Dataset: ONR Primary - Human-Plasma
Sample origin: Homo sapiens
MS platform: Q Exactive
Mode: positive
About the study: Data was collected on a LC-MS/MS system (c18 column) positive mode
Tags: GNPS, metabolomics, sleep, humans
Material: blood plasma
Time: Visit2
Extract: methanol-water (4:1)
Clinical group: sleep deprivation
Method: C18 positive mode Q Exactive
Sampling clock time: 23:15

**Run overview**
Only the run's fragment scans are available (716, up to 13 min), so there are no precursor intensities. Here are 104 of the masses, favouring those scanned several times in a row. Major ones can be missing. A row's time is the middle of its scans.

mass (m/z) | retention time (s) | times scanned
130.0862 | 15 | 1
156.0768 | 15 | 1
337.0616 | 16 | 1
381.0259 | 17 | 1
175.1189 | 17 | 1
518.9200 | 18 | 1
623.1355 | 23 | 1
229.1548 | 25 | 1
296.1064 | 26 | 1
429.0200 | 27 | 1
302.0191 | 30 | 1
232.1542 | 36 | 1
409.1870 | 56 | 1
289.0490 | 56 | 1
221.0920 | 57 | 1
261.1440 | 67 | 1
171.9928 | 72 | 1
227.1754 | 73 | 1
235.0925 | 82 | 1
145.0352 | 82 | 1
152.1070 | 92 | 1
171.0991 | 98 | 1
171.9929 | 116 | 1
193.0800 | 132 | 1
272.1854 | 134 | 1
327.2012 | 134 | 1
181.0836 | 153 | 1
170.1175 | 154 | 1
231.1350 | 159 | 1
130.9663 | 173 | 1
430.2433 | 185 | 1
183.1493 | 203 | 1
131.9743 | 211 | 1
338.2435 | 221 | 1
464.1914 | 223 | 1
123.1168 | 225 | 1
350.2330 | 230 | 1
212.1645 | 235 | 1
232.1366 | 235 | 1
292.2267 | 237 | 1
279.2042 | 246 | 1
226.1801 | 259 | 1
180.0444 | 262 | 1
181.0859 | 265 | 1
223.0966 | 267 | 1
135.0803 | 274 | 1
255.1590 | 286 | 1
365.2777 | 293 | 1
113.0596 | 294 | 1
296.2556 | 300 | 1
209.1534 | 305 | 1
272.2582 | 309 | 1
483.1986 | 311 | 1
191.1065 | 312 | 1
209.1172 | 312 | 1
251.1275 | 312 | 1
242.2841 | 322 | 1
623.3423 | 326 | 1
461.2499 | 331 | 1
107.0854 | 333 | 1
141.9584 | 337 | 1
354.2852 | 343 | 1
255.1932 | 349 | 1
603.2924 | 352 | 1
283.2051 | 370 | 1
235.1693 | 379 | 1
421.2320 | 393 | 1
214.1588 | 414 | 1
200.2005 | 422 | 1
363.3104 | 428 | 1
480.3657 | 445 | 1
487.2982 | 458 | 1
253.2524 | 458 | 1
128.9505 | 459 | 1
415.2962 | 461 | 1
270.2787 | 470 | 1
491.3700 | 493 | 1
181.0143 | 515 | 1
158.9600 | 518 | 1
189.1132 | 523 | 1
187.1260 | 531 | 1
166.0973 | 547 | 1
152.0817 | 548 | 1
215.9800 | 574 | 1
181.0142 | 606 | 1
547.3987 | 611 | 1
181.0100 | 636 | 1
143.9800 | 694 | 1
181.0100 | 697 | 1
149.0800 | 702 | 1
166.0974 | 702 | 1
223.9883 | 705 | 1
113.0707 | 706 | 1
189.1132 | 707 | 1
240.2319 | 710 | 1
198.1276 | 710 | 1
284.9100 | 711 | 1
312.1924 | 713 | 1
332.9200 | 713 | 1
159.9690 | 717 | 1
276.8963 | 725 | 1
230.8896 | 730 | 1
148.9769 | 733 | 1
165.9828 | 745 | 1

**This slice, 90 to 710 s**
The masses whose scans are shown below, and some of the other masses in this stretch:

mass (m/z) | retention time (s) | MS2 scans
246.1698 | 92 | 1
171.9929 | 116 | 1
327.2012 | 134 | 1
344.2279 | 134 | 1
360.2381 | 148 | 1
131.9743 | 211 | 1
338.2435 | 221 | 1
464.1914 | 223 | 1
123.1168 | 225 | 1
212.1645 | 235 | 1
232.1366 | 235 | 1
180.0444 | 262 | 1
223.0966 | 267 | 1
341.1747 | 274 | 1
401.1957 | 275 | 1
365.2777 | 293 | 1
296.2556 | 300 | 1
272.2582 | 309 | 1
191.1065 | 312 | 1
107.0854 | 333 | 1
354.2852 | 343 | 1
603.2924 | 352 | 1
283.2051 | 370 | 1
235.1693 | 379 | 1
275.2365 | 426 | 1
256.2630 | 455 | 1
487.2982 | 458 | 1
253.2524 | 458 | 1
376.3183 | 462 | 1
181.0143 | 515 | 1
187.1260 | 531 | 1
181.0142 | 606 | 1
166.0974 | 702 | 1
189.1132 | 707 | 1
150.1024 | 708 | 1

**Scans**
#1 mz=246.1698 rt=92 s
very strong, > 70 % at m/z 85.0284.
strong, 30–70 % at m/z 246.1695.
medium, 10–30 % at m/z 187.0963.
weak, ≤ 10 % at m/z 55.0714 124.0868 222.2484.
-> Composition C12H24NO4+; not identified further. (p = 0.96).
Assigned peaks: 85.0284 = C4H5O2+; 187.0963 = C9H15O4+ (C3H9N lost); 246.1695 = C12H24NO4+ precursor

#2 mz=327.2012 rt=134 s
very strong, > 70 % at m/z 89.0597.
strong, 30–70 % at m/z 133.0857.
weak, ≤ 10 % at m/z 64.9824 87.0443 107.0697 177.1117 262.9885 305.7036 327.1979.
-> Composition C14H31O8+; not identified further. (p = 1.00). Class: Organooxygen compounds.
Assigned peaks: 89.0597 = C4H9O2+; 133.0857 = C6H13O3+; 177.1117 = C8H17O4+; 327.1979 = C14H31O8+ precursor

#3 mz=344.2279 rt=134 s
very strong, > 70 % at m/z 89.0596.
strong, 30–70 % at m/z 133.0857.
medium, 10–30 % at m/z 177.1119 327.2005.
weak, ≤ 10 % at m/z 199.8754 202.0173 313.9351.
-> [M+NH4]+ of C14H30O8: heptaethylene glycol, OCCOCCOCCOCCOCCOCCOCCO. (p = 0.95). Class: Organooxygen compounds.
Assigned peaks: 89.0596 = C4H9O2+; 133.0857 = C6H13O3+; 177.1119 = C8H17O4+; 327.2005 = C14H31O8+ (NH3 lost)
Possible structures for C14H30O8 [M+NH4]+ (probability): heptaethylene glycol, OCCOCCOCCOCCOCCOCCOCCO: 95%; none of these: 5%

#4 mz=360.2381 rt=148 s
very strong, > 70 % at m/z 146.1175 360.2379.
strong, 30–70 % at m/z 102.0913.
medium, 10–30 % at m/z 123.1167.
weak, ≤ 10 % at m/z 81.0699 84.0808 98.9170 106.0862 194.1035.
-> C18H34NO6+; most likely C18H33NO6 as [M+H]+. No structure assigned. (p = 0.96).
Assigned peaks: 81.0699 = C6H9+; 84.0808 = C5H10N+; 102.0913 = C5H12NO+; 106.0862 = C4H12NO2+; 123.1167 = C9H15+; 146.1175 = C7H16NO2+; 360.2379 = C18H34NO6+ precursor
Possible structures for C18H33NO6 [M+H]+ (probability): COC(=O)CCC(=O)OC1CC(C)(C)N(OCC(C)(C)O)C(C)(C)C1: 4%; CC(C)(O)CON1C(C)(C)CC(OC(=O)CCCC(=O)O)CC1(C)C: 3%; CC1(C)CC(O)CC(C)(C)N1CCOCCOC(=O)CCCC(=O)O (in silico): 3%; none of these: 90%

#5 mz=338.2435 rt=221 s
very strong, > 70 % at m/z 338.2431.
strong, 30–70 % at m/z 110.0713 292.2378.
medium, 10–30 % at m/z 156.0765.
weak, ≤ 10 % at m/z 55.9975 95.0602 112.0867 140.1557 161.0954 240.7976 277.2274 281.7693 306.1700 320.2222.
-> C18H32N3O3+; most likely C18H31N3O3 as [M+H]+. No structure assigned. (p = 0.96). Class: Carboxylic acids and derivatives.
Assigned peaks: 95.0602 = C5H7N2+; 110.0713 = C5H8N3+; 112.0867 = C5H10N3+; 156.0765 = C6H10N3O2+; 161.0954 = C11H13O+; 277.2274 = C17H29N2O+ (CH3NO2 lost); 292.2378 = C17H30N3O+ (CH2O2 lost); 338.2431 = C18H32N3O3+ precursor
Possible structures for C18H31N3O3 [M+H]+ (probability): 2-(dodecanoylamino)-3-(1H-imidazol-5-yl)propanoic acid, CCCCCCCCCCCC(=O)NC(Cc1cnc[nH]1)C(=O)O: 26%; none of these: 74%

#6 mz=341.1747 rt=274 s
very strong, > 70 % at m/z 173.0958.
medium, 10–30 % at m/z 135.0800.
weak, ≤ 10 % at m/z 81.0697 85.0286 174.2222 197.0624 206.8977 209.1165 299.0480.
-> Tentative composition C21H25O4+. (p = 0.87).
Assigned peaks: 81.0697 = C6H9+; 85.0286 = C4H5O2+; 135.0800 = C9H11O+; 173.0958 = C12H13O+; 209.1165 = C12H17O3+

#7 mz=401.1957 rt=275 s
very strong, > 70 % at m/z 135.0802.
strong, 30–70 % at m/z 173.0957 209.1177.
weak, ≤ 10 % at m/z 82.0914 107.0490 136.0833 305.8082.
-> Tentative composition C23H29O6+. (p = 0.79). Class: Benzene and substituted derivatives.
Assigned peaks: 135.0802 = C9H11O+; 173.0957 = C12H13O+; 209.1177 = C12H17O3+

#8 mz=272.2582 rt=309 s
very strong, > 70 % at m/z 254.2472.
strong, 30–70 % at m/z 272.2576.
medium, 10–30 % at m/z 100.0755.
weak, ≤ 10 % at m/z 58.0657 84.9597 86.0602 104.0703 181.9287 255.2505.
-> C16H34NO2+; most likely C16H33NO2 as [M+H]+. No structure assigned. (p = 0.81).
Assigned peaks: 86.0602 = C4H8NO+; 100.0755 = C5H10NO+; 254.2472 = C16H32NO+ (H2O lost); 272.2576 = C16H34NO2+ precursor
Possible structures for C16H33NO2 [M+H]+ (probability): CCCCCCCCCCCCN1CCOC(O)C1 (in silico): 11%; none of these: 89%

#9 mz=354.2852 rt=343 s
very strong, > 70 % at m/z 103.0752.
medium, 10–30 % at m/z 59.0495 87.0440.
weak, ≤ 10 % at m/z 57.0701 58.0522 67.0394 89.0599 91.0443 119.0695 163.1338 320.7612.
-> C17H40NO6+; most likely C17H36O6 as [M+NH4]+. No structure assigned. (p = 0.94). Class: Organooxygen compounds.
Assigned peaks: 59.0495 = C3H7O+; 87.0440 = C4H7O2+; 103.0752 = C5H11O2+
Possible structures for C17H36O6 [M+NH4]+ (probability): CCCCOCCOCCOCOCCOCCOCCCC: 42%; none of these: 58%

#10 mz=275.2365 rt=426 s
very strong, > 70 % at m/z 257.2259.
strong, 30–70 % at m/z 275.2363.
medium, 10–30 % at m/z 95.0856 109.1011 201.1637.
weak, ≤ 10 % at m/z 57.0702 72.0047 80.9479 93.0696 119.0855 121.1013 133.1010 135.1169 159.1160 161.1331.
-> Composition C19H31O+; not identified further. (p = 1.00).
Assigned peaks: 57.0702 = C4H9+; 93.0696 = C7H9+; 95.0856 = C7H11+; 109.1011 = C8H13+; 119.0855 = C9H11+; 121.1013 = C9H13+; 133.1010 = C10H13+; 135.1169 = C10H15+; 159.1160 = C12H15+; 161.1331 = C12H17+; 201.1637 = C15H21+ (C4H10O lost); 257.2259 = C19H29+ (H2O lost); 275.2363 = C19H31O+ precursor
Possible structures for C19H30O [M+H]+ (probability): Androstenol, CC12C=CCC1C1CCC3CC(O)CCC3(C)C1CC2: 23%; C=C1CCCC2(C)C1CCC13CCC(CC12)C(C)(O)C3: 4%; none of these: 73%

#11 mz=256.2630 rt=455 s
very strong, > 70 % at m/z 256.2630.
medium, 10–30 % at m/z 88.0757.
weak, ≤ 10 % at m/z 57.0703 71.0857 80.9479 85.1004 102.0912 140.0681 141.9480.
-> [M+H]+ of C16H33NO: Palmitamide, CCCCCCCCCCCCCCCC(N)=O, or an isomer much like it. (p = 0.90). Class: Fatty Acyls.
Assigned peaks: 57.0703 = C4H9+; 71.0857 = C5H11+; 85.1004 = C6H13+; 88.0757 = C4H10NO+; 102.0912 = C5H12NO+; 256.2630 = C16H34NO+ precursor

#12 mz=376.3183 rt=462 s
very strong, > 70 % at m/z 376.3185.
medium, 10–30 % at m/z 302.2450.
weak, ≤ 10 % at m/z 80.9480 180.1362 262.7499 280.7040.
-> Composition C22H43NNaO2+; not identified further. This ion alone may not settle the call. (p = 0.98).
Assigned peaks: 180.1362 = C9H19NNaO+; 302.2450 = C18H33NNaO+ (C4H10O lost); 376.3185 = C22H43NNaO2+ precursor

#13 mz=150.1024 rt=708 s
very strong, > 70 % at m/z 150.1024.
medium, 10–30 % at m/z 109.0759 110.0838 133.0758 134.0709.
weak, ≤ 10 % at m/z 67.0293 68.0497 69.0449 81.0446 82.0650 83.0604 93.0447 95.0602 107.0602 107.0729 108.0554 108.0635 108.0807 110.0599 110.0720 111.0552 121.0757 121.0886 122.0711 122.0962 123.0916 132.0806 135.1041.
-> Composition C8H12N3+; not identified further. (p = 1.00).
Assigned peaks: 67.0293 = C3H3N2+ (C5H9N lost); 68.0497 = C4H6N+ (C4H6N2 lost); 69.0449 = C3H5N2+ (C5H7N lost); 81.0446 = C4H5N2+ (C4H7N lost); 82.0650 = C5H8N+ (C3H4N2 lost); 83.0604 = C4H7N2+ (C4H5N lost); 93.0447 = C5H5N2+ (C3H7N lost); 95.0602 = C5H7N2+ (C3H5N lost); 107.0602 = C6H7N2+ (C2H5N lost); 108.0554 = C5H6N3+ (C3H6 lost); 108.0807 = C7H10N+ (CH2N2 lost); 109.0759 = C6H9N2+ (C2H3N lost); 110.0720 = C5H8N3+ (C3H4 lost); 121.0757 = C7H9N2+ (CH3N lost); 122.0711 = C6H8N3+ (C2H4 lost); 123.0916 = C7H11N2+ (HCN lost); 133.0758 = C8H9N2+ (NH3 lost); 134.0709 = C7H8N3+ (CH4 lost); 150.1024 = C8H12N3+ precursor

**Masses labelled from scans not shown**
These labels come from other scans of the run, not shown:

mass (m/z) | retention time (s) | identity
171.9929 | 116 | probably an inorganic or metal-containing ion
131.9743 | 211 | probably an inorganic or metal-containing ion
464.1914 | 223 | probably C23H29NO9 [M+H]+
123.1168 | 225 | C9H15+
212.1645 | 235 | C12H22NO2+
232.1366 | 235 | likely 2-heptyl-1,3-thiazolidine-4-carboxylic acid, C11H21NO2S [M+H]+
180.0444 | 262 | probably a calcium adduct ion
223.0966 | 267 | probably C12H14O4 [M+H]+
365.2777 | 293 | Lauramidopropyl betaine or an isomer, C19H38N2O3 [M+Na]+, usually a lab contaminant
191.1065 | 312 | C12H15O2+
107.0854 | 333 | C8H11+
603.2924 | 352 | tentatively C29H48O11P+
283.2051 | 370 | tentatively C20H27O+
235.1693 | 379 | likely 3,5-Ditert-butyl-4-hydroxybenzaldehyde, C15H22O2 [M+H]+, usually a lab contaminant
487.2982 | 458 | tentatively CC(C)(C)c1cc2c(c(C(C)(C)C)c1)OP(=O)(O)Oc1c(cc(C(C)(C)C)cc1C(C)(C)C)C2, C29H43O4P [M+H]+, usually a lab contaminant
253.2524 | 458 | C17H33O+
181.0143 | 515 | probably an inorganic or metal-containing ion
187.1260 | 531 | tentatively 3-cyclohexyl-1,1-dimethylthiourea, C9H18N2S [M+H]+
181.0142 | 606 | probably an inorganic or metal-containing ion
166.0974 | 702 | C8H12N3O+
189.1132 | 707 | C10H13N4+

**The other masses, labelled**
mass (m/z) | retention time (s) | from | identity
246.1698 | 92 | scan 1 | C12H24NO4+
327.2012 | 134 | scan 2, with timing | probably [M+H]+ of the molecule that gives 344.2279 (heptaethylene glycol), usually a lab contaminant
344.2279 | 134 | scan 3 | heptaethylene glycol, C14H30O8 [M+NH4]+, usually a lab contaminant
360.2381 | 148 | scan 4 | probably C18H33NO6 [M+H]+
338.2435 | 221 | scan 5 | probably C18H31N3O3 [M+H]+
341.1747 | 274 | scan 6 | tentatively C21H25O4+
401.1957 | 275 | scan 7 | tentatively C23H29O6+
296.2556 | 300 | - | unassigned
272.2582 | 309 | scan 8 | probably C16H33NO2 [M+H]+
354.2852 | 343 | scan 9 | probably C17H36O6 [M+NH4]+
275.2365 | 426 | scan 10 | C19H31O+
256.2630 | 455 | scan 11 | Palmitamide or an isomer, C16H33NO [M+H]+, usually a lab contaminant
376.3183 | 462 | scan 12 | probably C22H43NNaO2+
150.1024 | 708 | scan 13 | C8H12N3+

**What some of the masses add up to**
- At 134 s, 2 masses probably come from one molecule, heptaethylene glycol (C14H30O8), usually a lab contaminant: 344.2279 [M+NH4]+ and 327.2012 [M+H]+.